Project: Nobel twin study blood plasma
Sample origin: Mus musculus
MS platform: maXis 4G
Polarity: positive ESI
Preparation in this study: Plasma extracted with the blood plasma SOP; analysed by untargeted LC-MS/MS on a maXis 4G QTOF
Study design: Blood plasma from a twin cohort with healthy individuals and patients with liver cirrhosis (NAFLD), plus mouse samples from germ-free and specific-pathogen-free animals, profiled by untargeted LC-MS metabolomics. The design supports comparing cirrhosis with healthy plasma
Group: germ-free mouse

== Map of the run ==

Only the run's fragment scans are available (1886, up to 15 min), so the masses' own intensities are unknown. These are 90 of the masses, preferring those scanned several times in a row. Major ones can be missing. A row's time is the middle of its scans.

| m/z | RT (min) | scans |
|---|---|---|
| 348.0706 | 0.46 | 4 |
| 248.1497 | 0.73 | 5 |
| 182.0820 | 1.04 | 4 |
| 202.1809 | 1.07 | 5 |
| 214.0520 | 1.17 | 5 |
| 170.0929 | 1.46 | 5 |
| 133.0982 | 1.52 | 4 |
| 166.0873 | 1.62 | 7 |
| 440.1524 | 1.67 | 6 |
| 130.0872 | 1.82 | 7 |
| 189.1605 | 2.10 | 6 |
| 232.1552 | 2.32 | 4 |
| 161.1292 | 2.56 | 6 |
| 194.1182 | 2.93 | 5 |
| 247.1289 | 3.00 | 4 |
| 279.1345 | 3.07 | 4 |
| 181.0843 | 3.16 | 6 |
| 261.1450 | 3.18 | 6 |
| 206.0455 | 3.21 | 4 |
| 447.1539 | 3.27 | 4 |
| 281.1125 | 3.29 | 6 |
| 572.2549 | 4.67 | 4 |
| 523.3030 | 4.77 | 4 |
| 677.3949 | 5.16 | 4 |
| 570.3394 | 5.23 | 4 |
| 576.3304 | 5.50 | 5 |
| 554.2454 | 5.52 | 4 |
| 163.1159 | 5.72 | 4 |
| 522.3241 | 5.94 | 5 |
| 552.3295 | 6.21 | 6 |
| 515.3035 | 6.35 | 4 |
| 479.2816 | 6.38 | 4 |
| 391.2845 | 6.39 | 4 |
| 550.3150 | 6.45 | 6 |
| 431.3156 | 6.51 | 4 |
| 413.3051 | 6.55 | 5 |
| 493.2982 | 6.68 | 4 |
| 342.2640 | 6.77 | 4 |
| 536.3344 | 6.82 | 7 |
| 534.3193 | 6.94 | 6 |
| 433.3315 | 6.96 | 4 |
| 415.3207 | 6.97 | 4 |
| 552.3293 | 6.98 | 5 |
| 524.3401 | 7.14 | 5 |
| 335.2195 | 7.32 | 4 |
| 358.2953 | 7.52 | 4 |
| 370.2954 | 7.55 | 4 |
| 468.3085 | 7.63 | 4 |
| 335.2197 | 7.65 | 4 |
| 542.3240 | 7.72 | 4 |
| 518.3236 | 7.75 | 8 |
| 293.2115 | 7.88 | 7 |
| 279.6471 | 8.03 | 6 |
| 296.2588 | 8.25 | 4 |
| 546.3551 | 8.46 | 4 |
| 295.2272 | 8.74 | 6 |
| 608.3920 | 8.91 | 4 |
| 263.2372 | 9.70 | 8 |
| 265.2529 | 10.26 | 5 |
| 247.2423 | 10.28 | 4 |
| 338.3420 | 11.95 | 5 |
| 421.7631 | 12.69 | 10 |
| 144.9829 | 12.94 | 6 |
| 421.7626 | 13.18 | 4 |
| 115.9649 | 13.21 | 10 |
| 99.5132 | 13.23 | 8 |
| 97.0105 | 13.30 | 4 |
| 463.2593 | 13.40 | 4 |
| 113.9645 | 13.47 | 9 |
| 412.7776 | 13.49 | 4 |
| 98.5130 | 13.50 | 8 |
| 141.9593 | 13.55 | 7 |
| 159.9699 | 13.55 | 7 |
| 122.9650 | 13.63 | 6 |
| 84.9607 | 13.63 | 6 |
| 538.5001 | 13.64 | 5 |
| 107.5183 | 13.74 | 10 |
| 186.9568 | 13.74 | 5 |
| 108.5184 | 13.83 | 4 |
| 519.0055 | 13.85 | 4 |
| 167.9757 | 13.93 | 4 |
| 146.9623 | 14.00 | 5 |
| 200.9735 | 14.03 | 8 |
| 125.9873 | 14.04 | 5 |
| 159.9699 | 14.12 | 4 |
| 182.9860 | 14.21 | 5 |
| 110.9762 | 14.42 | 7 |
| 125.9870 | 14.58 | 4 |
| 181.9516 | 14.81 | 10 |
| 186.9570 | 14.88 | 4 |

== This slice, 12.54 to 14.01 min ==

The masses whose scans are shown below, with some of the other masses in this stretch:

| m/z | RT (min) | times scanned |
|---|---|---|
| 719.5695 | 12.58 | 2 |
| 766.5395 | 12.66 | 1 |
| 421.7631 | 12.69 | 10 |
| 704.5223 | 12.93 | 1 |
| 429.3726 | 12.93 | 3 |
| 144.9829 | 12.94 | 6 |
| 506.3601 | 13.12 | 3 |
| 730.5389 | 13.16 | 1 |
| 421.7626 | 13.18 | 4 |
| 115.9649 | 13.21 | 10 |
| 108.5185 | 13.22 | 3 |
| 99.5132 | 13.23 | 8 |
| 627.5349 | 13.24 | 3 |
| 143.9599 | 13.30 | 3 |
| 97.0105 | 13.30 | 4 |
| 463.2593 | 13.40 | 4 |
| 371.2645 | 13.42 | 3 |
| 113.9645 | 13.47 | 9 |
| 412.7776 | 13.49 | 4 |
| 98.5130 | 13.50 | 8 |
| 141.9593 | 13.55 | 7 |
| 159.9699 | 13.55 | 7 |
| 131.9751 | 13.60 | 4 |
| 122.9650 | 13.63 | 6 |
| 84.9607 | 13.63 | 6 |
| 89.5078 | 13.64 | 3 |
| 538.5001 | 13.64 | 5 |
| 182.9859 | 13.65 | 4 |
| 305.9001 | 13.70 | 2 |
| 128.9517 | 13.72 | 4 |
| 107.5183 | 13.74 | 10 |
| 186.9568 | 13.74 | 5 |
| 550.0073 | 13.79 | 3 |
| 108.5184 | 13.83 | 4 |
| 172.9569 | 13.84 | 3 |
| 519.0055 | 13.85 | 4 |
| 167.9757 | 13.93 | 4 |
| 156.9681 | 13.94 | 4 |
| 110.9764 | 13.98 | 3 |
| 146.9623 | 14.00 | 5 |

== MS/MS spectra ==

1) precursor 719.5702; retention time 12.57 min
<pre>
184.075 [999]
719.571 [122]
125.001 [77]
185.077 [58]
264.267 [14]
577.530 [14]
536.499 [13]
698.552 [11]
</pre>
Ion C39H80N2O7P+, likely [M+H]+ of C39H79N2O7P; structure open.
Peak formulas, by exact mass: 125.001 = C2H6O4P+ | 184.075 = C5H15NO4P+ | 719.571 = C39H80N2O7P+ precursor

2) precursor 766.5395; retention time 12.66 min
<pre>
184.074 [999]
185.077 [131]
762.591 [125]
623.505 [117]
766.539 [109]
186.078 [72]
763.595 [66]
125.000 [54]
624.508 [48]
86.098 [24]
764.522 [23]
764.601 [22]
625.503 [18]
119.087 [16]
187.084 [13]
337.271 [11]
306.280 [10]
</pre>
Tentative composition C43H77NO8P+. Class: Glycerophospholipids.
Peak formulas, by exact mass: 125.000 = C2H6O4P+ | 184.074 = C5H15NO4P+ | 766.539 = C43H77NO8P+ precursor

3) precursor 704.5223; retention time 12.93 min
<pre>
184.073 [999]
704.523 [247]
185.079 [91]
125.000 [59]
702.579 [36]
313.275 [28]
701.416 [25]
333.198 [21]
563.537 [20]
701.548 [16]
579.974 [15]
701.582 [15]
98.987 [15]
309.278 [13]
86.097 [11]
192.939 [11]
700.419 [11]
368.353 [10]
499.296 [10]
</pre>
phosphatidylcholine; PC 30:1; C38H74NO8P; [M+H]+.
Peak formulas, by exact mass: 125.000 = C2H6O4P+ | 184.073 = C5H15NO4P+ | 704.523 = C38H75NO8P+ precursor

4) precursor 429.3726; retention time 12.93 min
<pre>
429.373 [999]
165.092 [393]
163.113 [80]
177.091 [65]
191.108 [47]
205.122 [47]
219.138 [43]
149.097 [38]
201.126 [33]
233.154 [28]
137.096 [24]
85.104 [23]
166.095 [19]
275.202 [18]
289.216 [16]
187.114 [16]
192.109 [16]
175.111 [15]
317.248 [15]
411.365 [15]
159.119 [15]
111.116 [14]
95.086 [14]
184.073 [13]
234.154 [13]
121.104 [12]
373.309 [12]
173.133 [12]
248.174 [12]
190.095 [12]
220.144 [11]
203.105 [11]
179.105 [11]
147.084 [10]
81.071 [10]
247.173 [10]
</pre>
The ion is C29H49O2+. Class: Prenol lipids.
Peak formulas, by exact mass: 137.096 = C9H13O+ | 149.097 = C10H13O+ | 163.113 = C11H15O+ | 165.092 = C10H13O2+ | 177.091 = C11H13O2+ | 191.108 = C12H15O2+ | 233.154 = C15H21O2+ (loss of C14H28) | 275.202 = C18H27O2+ (loss of C11H22) | 429.373 = C29H49O2+ precursor

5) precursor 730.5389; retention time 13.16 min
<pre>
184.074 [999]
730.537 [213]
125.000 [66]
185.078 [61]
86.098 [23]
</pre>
The ion is C40H77NO8P+.
Peak formulas, by exact mass: 125.000 = C2H6O4P+ | 184.074 = C5H15NO4P+ | 730.537 = C40H77NO8P+ precursor

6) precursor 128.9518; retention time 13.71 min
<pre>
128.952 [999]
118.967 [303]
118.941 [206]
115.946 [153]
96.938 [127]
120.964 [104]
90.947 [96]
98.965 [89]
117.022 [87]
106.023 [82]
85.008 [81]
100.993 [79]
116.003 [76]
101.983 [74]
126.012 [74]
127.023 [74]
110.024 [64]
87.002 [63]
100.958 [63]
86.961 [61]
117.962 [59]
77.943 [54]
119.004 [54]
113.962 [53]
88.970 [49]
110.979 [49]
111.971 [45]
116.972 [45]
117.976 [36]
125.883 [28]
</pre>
Reads as inorganic or metal-containing ion.

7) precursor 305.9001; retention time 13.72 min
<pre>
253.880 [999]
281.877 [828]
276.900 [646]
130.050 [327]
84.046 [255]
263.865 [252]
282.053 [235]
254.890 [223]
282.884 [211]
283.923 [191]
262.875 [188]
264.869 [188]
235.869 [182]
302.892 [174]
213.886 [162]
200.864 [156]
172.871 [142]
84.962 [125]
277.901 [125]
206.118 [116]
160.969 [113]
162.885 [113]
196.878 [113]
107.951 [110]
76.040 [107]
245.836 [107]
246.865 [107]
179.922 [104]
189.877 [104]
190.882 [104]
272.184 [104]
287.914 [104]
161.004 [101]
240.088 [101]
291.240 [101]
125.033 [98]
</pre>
Reads as inorganic or metal-containing ion.

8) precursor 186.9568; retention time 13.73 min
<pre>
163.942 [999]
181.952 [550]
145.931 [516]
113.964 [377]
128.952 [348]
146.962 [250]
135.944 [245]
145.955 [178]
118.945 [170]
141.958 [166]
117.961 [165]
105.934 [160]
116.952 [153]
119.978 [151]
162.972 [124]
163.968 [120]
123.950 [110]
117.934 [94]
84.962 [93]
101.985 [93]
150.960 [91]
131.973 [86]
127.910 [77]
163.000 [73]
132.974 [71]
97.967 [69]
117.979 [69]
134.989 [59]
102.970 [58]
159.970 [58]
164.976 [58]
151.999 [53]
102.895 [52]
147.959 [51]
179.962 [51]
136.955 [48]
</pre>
Reads as inorganic or metal-containing ion.

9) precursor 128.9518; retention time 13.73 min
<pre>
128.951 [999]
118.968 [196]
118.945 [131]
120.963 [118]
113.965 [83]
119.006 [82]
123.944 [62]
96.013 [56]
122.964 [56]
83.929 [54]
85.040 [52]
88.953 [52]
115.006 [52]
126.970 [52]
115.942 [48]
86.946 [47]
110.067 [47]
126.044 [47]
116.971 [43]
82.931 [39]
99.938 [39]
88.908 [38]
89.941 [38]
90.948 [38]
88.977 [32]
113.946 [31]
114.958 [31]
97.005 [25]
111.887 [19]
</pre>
Reads as inorganic or metal-containing ion.

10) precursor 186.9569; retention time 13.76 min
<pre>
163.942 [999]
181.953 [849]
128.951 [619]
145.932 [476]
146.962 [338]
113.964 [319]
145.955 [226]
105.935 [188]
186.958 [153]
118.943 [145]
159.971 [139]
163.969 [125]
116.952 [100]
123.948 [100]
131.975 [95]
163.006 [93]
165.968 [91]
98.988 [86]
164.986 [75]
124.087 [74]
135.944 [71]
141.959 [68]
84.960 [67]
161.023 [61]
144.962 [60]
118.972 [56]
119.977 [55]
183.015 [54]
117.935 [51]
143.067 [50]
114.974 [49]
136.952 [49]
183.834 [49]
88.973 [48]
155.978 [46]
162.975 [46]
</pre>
Reads as inorganic or metal-containing ion.

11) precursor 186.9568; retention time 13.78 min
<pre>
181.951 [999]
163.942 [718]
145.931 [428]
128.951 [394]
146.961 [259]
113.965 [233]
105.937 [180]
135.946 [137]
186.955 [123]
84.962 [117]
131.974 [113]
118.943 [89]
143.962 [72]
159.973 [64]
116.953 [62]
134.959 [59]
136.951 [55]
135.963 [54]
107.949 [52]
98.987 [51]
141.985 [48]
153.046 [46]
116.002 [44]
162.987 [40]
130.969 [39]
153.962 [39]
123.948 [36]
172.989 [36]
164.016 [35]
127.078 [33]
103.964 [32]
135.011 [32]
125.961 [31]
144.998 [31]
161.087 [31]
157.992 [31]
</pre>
Reads as inorganic or metal-containing ion.

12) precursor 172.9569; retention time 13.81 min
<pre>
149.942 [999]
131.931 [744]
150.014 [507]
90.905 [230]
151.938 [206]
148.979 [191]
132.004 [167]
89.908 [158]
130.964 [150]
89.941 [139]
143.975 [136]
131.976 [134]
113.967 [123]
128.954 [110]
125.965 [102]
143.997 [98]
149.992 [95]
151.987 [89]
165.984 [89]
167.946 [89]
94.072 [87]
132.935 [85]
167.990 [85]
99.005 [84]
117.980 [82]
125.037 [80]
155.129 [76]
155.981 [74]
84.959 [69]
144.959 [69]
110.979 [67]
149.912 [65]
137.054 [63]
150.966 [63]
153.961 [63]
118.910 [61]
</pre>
Reads as inorganic or metal-containing ion.

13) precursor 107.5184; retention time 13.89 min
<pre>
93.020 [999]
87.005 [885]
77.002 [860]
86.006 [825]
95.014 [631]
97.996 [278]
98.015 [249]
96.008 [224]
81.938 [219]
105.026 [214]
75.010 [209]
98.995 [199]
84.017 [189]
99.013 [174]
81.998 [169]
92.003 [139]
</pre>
No confident formula. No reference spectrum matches.

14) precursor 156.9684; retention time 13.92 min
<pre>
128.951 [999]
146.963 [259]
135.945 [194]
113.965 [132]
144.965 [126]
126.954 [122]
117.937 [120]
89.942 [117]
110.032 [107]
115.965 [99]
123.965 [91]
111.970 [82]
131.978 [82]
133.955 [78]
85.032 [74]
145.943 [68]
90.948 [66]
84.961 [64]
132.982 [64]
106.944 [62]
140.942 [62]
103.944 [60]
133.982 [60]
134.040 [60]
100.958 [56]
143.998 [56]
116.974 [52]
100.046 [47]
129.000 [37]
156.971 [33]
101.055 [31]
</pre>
Reads as inorganic or metal-containing ion.

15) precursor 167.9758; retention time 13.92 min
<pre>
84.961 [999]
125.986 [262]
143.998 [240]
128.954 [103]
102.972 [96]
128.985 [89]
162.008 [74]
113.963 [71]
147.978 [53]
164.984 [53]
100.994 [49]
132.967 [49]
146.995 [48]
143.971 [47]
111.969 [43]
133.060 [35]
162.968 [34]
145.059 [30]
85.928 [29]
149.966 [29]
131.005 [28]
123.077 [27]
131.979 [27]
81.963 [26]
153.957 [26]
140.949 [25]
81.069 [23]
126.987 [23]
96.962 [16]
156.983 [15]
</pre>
Reads as inorganic or metal-containing ion.

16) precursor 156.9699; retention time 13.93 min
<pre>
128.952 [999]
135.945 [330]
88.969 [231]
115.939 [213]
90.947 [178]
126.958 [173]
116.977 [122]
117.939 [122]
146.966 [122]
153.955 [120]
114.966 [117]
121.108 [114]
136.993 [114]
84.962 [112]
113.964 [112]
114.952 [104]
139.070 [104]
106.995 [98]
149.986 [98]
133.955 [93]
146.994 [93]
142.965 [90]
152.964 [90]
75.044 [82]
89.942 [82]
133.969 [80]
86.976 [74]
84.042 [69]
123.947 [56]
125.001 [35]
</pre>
Reads as inorganic or metal-containing ion.

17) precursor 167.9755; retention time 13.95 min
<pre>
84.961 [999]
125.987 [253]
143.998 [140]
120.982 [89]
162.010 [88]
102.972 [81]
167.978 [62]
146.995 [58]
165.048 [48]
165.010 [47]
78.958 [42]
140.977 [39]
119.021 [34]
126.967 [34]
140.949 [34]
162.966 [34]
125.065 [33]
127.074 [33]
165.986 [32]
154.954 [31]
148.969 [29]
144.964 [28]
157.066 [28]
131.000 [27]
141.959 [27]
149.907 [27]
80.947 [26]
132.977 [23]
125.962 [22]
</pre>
Reads as inorganic or metal-containing ion.

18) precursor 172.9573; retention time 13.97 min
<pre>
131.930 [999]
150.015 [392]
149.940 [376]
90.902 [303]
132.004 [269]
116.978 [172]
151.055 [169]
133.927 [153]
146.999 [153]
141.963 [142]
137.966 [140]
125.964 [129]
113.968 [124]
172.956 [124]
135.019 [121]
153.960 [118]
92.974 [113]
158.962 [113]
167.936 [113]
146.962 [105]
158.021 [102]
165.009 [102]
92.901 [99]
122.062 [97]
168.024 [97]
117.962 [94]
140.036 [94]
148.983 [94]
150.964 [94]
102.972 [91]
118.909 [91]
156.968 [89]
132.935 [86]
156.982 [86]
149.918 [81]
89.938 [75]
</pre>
Reads as inorganic or metal-containing ion.

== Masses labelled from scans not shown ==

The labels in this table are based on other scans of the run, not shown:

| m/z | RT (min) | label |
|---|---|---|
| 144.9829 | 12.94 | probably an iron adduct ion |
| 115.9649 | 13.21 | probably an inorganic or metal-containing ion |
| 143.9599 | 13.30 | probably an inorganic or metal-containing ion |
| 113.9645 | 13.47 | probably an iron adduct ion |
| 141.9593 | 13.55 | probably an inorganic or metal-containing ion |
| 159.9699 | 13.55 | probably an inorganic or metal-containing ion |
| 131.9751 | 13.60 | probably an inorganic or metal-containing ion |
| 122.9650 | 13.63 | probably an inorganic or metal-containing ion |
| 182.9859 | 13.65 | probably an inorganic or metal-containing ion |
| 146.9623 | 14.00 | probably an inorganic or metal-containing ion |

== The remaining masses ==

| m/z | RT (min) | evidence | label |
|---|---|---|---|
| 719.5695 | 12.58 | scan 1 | probably C39H79N2O7P [M+H]+ |
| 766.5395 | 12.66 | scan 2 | tentatively C43H77NO8P+ |
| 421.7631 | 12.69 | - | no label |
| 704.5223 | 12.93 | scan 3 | PC 30:1, C38H74NO8P [M+H]+ |
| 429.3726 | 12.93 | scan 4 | C29H49O2+ |
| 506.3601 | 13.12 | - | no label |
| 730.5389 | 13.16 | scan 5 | C40H77NO8P+ |
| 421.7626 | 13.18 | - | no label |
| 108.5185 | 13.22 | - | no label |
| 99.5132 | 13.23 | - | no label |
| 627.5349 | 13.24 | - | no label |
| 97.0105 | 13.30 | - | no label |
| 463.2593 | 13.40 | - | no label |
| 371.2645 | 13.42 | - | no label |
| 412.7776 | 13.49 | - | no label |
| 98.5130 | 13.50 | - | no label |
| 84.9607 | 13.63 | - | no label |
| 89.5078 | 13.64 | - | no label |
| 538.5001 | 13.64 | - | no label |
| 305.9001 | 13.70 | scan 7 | probably an inorganic or metal-containing ion |
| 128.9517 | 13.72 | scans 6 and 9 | probably an inorganic or metal-containing ion |
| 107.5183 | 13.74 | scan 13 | no label |
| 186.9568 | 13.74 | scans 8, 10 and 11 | probably an inorganic or metal-containing ion |
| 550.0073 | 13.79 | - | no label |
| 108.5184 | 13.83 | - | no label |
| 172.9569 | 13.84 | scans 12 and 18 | probably an inorganic or metal-containing ion |
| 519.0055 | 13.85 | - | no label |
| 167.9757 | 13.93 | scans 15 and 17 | probably an inorganic or metal-containing ion |
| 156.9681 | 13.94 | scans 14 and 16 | probably an inorganic or metal-containing ion |
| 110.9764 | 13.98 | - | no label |